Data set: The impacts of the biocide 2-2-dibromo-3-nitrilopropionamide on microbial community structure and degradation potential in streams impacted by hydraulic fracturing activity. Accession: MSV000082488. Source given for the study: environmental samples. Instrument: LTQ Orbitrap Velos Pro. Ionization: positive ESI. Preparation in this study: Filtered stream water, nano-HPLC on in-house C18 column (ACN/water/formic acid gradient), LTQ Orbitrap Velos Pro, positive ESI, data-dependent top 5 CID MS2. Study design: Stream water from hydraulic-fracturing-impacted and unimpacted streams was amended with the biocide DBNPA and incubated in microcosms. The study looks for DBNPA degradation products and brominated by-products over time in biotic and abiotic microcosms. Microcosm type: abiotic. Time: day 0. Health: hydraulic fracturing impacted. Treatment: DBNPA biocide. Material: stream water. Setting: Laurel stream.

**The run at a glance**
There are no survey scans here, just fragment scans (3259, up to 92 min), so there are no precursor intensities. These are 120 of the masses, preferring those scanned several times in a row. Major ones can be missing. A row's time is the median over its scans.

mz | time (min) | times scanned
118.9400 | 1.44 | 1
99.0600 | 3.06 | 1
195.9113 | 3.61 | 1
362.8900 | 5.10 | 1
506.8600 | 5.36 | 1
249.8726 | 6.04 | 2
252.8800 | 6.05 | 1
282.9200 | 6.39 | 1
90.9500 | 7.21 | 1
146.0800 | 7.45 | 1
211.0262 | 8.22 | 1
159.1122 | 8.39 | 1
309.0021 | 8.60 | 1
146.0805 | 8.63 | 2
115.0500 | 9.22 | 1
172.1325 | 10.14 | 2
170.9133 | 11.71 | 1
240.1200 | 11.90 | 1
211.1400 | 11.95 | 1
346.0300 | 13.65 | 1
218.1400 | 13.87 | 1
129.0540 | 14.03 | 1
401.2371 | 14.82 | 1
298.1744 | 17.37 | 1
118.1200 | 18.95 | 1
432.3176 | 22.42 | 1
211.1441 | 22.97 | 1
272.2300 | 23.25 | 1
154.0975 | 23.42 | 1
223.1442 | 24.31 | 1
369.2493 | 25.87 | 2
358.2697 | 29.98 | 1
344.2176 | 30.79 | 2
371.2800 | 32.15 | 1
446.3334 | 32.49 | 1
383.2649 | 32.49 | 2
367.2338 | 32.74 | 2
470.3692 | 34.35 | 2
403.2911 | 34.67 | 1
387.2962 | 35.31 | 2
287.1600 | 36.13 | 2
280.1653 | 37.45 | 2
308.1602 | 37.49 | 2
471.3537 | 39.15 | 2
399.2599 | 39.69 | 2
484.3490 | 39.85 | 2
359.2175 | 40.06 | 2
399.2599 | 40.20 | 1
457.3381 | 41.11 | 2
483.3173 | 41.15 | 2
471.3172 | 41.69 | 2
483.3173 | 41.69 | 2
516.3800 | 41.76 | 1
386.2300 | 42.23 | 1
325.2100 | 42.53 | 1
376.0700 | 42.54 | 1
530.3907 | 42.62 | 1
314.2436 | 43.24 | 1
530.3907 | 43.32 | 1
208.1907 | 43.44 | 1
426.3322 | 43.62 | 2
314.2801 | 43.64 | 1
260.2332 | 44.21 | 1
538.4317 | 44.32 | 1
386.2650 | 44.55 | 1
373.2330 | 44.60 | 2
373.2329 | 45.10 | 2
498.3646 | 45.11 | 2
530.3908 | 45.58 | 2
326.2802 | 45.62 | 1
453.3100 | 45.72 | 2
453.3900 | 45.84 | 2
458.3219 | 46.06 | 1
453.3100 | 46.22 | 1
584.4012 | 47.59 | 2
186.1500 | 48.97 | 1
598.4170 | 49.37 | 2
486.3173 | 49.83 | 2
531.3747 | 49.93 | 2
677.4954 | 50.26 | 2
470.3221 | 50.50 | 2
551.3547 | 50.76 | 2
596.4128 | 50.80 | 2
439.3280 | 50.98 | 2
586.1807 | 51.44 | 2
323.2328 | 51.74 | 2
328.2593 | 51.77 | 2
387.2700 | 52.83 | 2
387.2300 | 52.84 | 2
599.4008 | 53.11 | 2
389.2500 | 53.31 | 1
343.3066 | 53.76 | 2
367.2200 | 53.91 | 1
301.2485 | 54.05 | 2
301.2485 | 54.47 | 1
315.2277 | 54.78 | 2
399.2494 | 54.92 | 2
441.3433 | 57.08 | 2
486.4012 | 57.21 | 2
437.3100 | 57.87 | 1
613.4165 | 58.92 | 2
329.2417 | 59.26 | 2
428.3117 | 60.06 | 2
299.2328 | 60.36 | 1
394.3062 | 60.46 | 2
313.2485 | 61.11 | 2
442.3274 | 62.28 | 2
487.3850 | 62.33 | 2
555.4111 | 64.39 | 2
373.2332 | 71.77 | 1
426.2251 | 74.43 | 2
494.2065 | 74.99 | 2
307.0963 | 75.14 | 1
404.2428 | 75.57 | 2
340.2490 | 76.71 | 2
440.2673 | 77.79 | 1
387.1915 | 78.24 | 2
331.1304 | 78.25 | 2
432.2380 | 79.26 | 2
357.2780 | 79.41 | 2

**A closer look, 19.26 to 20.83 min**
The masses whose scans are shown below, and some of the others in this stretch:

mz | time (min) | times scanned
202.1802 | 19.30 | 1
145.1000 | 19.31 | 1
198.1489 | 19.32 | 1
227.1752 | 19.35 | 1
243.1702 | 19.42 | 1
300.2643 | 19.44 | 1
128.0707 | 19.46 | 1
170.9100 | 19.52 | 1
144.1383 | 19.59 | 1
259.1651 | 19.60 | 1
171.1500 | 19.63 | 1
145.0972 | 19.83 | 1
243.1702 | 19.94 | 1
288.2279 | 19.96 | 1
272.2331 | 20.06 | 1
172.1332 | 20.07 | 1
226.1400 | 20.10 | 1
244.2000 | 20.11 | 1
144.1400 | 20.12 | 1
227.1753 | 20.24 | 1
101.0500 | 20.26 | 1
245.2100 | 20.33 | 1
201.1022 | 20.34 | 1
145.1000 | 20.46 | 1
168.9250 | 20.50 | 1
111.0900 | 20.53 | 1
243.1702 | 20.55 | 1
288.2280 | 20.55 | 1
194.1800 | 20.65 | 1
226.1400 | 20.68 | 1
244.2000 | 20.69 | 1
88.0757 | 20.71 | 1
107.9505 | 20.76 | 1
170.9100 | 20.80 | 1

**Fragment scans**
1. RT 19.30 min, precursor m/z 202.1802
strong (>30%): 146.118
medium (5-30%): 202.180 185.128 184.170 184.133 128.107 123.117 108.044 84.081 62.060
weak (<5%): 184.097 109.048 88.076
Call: Tentatively 4-Hydroxy-1-(2-hydroxyethyl)-2,2,6,6-tetramethylpiperidine, CC1(C)CC(O)CC(C)(C)N1CCO or a related isomer (C11H23NO2, [M+H]+).
Peak assignments: 202.180 = C11H24NO2+ precursor; 184.170 = C11H22NO+ loss of H2O; 146.118 = C7H16NO2+ loss of C4H8; 128.107 = C7H14NO+ loss of C4H10O; 123.117 = C9H15+; 84.081 = C5H10N+; 62.060 = C2H8NO+
Structure candidates for C11H23NO2 [M+H]+, most likely first: 4-Hydroxy-1-(2-hydroxyethyl)-2,2,6,6-tetramethylpiperidine, CC1(C)CC(O)CC(C)(C)N1CCO 0.35; 1-(1-hydroxyethyl)-2,2,6,6-tetramethylpiperidin-4-ol, CC(O)N1C(C)(C)CC(O)CC1(C)C 0.06; 1-(2-hydroxyethyl)-2,2,5,5-tetramethylpiperidin-4-ol, CC1(C)CN(CCO)C(C)(C)CC1O 0.05; none of these 0.54

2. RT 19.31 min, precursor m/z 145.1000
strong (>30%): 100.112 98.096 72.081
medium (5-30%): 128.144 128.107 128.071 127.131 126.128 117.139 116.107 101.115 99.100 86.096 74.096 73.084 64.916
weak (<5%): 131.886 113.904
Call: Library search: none. Formula: undetermined.

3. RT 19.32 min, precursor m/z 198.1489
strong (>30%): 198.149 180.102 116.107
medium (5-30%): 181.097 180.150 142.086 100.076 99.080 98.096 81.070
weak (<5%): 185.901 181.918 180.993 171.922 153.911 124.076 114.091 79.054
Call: Likely formula C11H19NO2 ([M+H]+, ion C11H20NO2+).
Peak assignments: 198.149 = C11H20NO2+ precursor; 142.086 = C7H12NO2+ loss of C4H8; 124.076 = C7H10NO+ loss of C4H10O; 116.107 = C6H14NO+ loss of C5H6O; 114.091 = C6H12NO+ loss of C5H8O; 100.076 = C5H10NO+ loss of C6H10O; 99.080 = C6H11O+ loss of C5H9NO; 98.096 = C6H12N+; 81.070 = C6H9+; 79.054 = C6H7+
Structure candidates for C11H19NO2 [M+H]+, most likely first: C=CCCC(=O)NCCCCCC=O (in silico) 0.13; N-(3-hydroxy-2,2-dimethylcyclobutyl)-3-methylbut-2-enamide, CC(C)=CC(=O)NC1CC(O)C1(C)C 0.09; N-(4-hydroxycyclohexyl)-3-methylbut-2-enamide, CC(C)=CC(=O)NC1CCC(O)CC1 0.03; none of these 0.75

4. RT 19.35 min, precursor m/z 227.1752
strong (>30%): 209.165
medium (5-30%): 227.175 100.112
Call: Likely formula C12H22N2O2 ([M+H]+, ion C12H23N2O2+).
Peak assignments: 227.175 = C12H23N2O2+ precursor; 209.165 = C12H21N2O+ loss of H2O; 100.112 = C6H14N+
Structure candidates for C12H22N2O2 [M+H]+, most likely first: 1,8-diazacyclotetradecane-2,7-dione, O=C1CCCCC(=O)NCCCCCCN1 0.23; none of these 0.77

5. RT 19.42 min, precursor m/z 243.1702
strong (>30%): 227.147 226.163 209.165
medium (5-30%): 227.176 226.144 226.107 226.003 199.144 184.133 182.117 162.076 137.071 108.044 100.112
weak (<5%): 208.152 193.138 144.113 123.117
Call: Composition C12H23N2O3+; not identified further. This scan alone may not settle the call. Some main peaks are unassigned, so the spectrum may be mixed.

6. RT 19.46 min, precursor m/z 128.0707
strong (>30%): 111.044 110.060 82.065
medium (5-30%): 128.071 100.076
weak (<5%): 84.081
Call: Composition C6H10NO2+; not identified further.
Peak assignments: 128.071 = C6H10NO2+ precursor; 111.044 = C6H7O2+ loss of NH3; 110.060 = C6H8NO+ loss of H2O; 100.076 = C5H10NO+ loss of CO; 82.065 = C5H8N+ loss of CH2O2

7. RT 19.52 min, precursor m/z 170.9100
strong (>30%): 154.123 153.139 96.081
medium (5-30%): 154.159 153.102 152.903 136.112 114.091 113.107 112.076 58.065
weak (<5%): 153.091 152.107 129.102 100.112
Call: Reads as inorganic or metal-containing ion. This scan alone may not settle the call.

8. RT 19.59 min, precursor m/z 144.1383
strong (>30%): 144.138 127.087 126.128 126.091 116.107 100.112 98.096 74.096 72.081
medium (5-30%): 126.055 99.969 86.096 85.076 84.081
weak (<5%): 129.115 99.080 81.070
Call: Likely formula C8H17NO ([M+H]+, ion C8H18NO+).
Peak assignments: 144.138 = C8H18NO+ precursor; 126.128 = C8H16N+ loss of H2O; 116.107 = C6H14NO+ loss of C2H4; 100.112 = C6H14N+ loss of C2H4O; 99.080 = C6H11O+ loss of C2H7N; 98.096 = C6H12N+ loss of C2H6O; 86.096 = C5H12N+ loss of C3H6O; 84.081 = C5H10N+ loss of C3H8O; 81.070 = C6H9+; 74.096 = C4H12N+ loss of C4H6O; 72.081 = C4H10N+ loss of C4H8O
Structure candidates for C8H17NO [M+H]+, most likely first: 3-(diethylamino)butan-2-one, CCN(CC)C(C)C(C)=O 0.13; none of these 0.87

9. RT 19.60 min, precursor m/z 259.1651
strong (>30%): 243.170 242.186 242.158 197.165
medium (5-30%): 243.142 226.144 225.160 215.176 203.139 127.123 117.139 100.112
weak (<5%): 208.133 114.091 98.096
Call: Likely formula C12H22N2O4 ([M+H]+, ion C12H23N2O4+).

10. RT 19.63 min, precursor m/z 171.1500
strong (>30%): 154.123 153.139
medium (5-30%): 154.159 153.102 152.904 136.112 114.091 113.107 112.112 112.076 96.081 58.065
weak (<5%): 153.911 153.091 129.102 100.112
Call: Likely formula C9H18N2O ([M+H]+, ion C9H19N2O+).
Peak assignments: 154.123 = C9H16NO+ loss of NH3; 153.139 = C9H17N2+ loss of H2O; 136.112 = C9H14N+ loss of H2O + NH3; 129.102 = C6H13N2O+ loss of C3H6; 114.091 = C6H12NO+ loss of C3H7N; 113.107 = C6H13N2+ loss of C3H6O; 112.112 = C7H14N+ loss of C2H5NO; 112.076 = C6H10NO+ loss of C3H9N; 100.112 = C6H14N+ loss of C3H5NO; 96.081 = C6H10N+ loss of C3H9NO; 58.065 = C3H8N+

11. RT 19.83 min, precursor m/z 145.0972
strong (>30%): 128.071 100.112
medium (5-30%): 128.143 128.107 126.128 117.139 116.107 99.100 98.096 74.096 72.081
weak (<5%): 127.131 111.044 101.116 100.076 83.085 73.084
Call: [M+H]+ of C6H12N2O2; best candidate, uncertain: Adipamide, NC(=O)CCCCC(N)=O. Some main peaks are unassigned, so the spectrum may be mixed.

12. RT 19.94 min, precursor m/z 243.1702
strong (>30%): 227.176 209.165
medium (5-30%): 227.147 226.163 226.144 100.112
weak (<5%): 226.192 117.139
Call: Ion formula probably C12H23N2O3+.

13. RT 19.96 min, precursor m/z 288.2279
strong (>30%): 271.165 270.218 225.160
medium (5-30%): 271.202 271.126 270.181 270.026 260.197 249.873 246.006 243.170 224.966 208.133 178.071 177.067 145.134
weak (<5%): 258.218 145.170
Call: Ion formula probably C14H30N3O3+.
Peak assignments: 271.202 = C14H27N2O3+ loss of NH3; 270.218 = C14H28N3O2+ loss of H2O; 260.197 = C12H26N3O3+ loss of C2H4; 258.218 = C13H28N3O2+ loss of CH2O; 243.170 = C12H23N2O3+ loss of C2H7N; 225.160 = C12H21N2O2+; 145.170 = C8H21N2+; 145.134 = C7H17N2O+

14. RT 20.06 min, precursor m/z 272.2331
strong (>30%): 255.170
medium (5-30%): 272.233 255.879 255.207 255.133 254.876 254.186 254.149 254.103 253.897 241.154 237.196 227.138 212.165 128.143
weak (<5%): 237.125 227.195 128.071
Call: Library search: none. Formula: undetermined. Mass differences fit NH3 to 255.207. Fragments with one fitting formula: 128.143 C8H18N+.

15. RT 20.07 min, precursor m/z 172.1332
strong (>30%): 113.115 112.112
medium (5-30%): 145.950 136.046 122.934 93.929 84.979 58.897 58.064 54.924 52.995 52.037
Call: Ion formula probably C9H18NO2+. Some main peaks are unassigned, so the spectrum may be mixed.

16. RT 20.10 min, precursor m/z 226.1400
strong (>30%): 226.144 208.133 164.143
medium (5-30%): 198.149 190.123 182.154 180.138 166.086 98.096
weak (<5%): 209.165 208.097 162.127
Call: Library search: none. Formula: undetermined. Fragments with one fitting formula: 98.096 C6H12N+.

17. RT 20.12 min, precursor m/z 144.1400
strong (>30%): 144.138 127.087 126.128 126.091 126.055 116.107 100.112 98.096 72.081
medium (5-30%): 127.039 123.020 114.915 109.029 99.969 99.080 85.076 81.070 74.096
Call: Likely formula C8H17NO ([M+H]+, ion C8H18NO+).
Peak assignments: 144.138 = C8H18NO+ precursor; 126.128 = C8H16N+ loss of H2O; 116.107 = C6H14NO+ loss of C2H4; 100.112 = C6H14N+ loss of C2H4O; 99.080 = C6H11O+ loss of C2H7N; 98.096 = C6H12N+ loss of C2H6O; 81.070 = C6H9+; 74.096 = C4H12N+ loss of C4H6O; 72.081 = C4H10N+ loss of C4H8O

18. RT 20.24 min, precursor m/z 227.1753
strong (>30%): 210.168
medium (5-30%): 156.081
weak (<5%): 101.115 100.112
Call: Ion formula probably C12H23N2O2+. This ion alone may not settle the call. Some main peaks are unassigned, so the spectrum may be mixed.

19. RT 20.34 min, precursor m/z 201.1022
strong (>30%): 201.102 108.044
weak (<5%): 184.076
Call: Tentatively 4,4`-Oxydianiline, Nc1ccc(Oc2ccc(N)cc2)cc1 or a related isomer (C12H12N2O, [M+H]+). Likely class: Benzene and substituted derivatives.
Peak assignments: 201.102 = C12H13N2O+ precursor; 184.076 = C12H10NO+ loss of NH3; 108.044 = C6H6NO+ loss of C6H7N
Structure candidates for C12H12N2O [M+H]+, most likely first: 4,4`-Oxydianiline, Nc1ccc(Oc2ccc(N)cc2)cc1 0.30; none of these 0.70

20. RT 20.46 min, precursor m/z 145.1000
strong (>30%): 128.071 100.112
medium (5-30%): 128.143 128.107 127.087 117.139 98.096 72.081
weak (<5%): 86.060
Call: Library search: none. Formula: undetermined.

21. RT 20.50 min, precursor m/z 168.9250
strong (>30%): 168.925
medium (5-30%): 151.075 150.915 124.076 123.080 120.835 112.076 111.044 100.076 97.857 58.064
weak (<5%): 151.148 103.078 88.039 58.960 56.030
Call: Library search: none. Formula: undetermined. Mass differences fit H2O to 150.915.

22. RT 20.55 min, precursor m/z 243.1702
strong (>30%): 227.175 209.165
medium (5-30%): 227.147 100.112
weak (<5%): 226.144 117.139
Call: Ion formula probably C12H23N2O3+.

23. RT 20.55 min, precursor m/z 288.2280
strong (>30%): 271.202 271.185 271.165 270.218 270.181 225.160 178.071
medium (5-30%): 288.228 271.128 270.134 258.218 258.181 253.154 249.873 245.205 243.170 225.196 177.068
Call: Ion formula probably C14H30N3O3+. Some main peaks are unassigned, so the spectrum may be mixed.

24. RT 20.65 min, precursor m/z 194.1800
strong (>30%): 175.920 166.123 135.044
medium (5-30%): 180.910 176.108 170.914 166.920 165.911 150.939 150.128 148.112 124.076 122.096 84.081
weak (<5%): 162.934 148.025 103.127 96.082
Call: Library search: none. Formula: undetermined. Fragments with one fitting formula: 150.128 C10H16N+.

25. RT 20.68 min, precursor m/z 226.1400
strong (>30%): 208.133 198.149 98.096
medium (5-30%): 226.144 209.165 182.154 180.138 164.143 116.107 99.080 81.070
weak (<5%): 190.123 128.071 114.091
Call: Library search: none. Formula: undetermined. Fragments with one fitting formula: 98.096 C6H12N+.

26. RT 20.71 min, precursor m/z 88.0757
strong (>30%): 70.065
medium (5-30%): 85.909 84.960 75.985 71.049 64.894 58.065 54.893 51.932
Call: Likely formula C4H9NO ([M+H]+, ion C4H10NO+).
Peak assignments: 71.049 = C4H7O+ loss of NH3; 70.065 = C4H8N+ loss of H2O; 58.065 = C3H8N+ loss of CH2O

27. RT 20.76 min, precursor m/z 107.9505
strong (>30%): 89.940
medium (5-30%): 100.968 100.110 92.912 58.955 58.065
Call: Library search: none. Formula: undetermined. Mass differences fit H2O to 89.940.

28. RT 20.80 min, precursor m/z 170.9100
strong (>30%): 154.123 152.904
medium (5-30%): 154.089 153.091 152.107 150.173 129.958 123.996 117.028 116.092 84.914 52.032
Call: Reads as inorganic or metal-containing ion. This scan alone may not settle the call.

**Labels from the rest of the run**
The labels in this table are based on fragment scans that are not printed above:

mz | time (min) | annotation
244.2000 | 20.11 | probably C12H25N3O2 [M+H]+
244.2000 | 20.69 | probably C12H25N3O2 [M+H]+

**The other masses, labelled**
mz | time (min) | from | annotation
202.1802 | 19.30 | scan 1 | tentatively 4-Hydroxy-1-(2-hydroxyethyl)-2,2,6,6-tetramethylpiperidine or an isomer, C11H23NO2 [M+H]+, usually a lab contaminant
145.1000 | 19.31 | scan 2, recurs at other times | not assigned (perhaps background, or a peak's tail)
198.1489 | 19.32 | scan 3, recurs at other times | probably C11H19NO2 [M+H]+ (perhaps background, or a peak's tail)
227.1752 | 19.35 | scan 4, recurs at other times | probably C12H22N2O2 [M+H]+ (perhaps background, or a peak's tail)
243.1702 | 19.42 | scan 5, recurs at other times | probably C12H23N2O3+ (the spectrum may be mixed) (perhaps background, or a peak's tail)
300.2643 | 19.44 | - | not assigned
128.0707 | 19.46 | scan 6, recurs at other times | C6H10NO2+ (perhaps background, or a peak's tail)
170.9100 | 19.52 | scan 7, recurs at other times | probably an inorganic or metal-containing ion (perhaps background, or a peak's tail)
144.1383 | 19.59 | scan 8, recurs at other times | probably C8H17NO [M+H]+ (perhaps background, or a peak's tail)
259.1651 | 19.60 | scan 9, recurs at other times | probably C12H22N2O4 [M+H]+ (perhaps background, or a peak's tail)
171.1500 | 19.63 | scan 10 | probably C9H18N2O [M+H]+
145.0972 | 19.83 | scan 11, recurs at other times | tentatively Adipamide, C6H12N2O2 [M+H]+ (the spectrum may be mixed) (perhaps background, or a peak's tail)
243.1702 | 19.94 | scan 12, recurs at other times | tentatively C12H23N2O3+ (perhaps background, or a peak's tail)
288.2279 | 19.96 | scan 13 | tentatively C14H30N3O3+
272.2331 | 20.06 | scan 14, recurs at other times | not assigned (perhaps background, or a peak's tail)
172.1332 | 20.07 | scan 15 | tentatively C9H18NO2+ (the spectrum may be mixed)
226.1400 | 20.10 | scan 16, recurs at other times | not assigned (perhaps background, or a peak's tail)
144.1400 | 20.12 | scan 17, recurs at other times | probably C8H17NO [M+H]+ (perhaps background, or a peak's tail)
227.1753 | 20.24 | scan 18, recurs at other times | tentatively C12H23N2O2+ (the spectrum may be mixed) (perhaps background, or a peak's tail)
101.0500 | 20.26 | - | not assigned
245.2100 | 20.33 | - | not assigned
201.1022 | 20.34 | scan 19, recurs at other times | tentatively 4,4`-Oxydianiline or an isomer, C12H12N2O [M+H]+, usually a lab contaminant (perhaps background, or a peak's tail)
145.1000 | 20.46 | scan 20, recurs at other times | not assigned (perhaps background, or a peak's tail)
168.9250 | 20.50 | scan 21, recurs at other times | not assigned (perhaps background, or a peak's tail)
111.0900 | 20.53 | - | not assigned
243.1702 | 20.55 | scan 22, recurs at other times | tentatively C12H23N2O3+ (perhaps background, or a peak's tail)
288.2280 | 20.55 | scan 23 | tentatively C14H30N3O3+ (the spectrum may be mixed)
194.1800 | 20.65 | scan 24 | not assigned
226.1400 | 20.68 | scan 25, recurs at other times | not assigned (perhaps background, or a peak's tail)
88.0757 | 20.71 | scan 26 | probably C4H9NO [M+H]+
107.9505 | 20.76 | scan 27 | not assigned
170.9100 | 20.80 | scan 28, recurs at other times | probably an inorganic or metal-containing ion (perhaps background, or a peak's tail)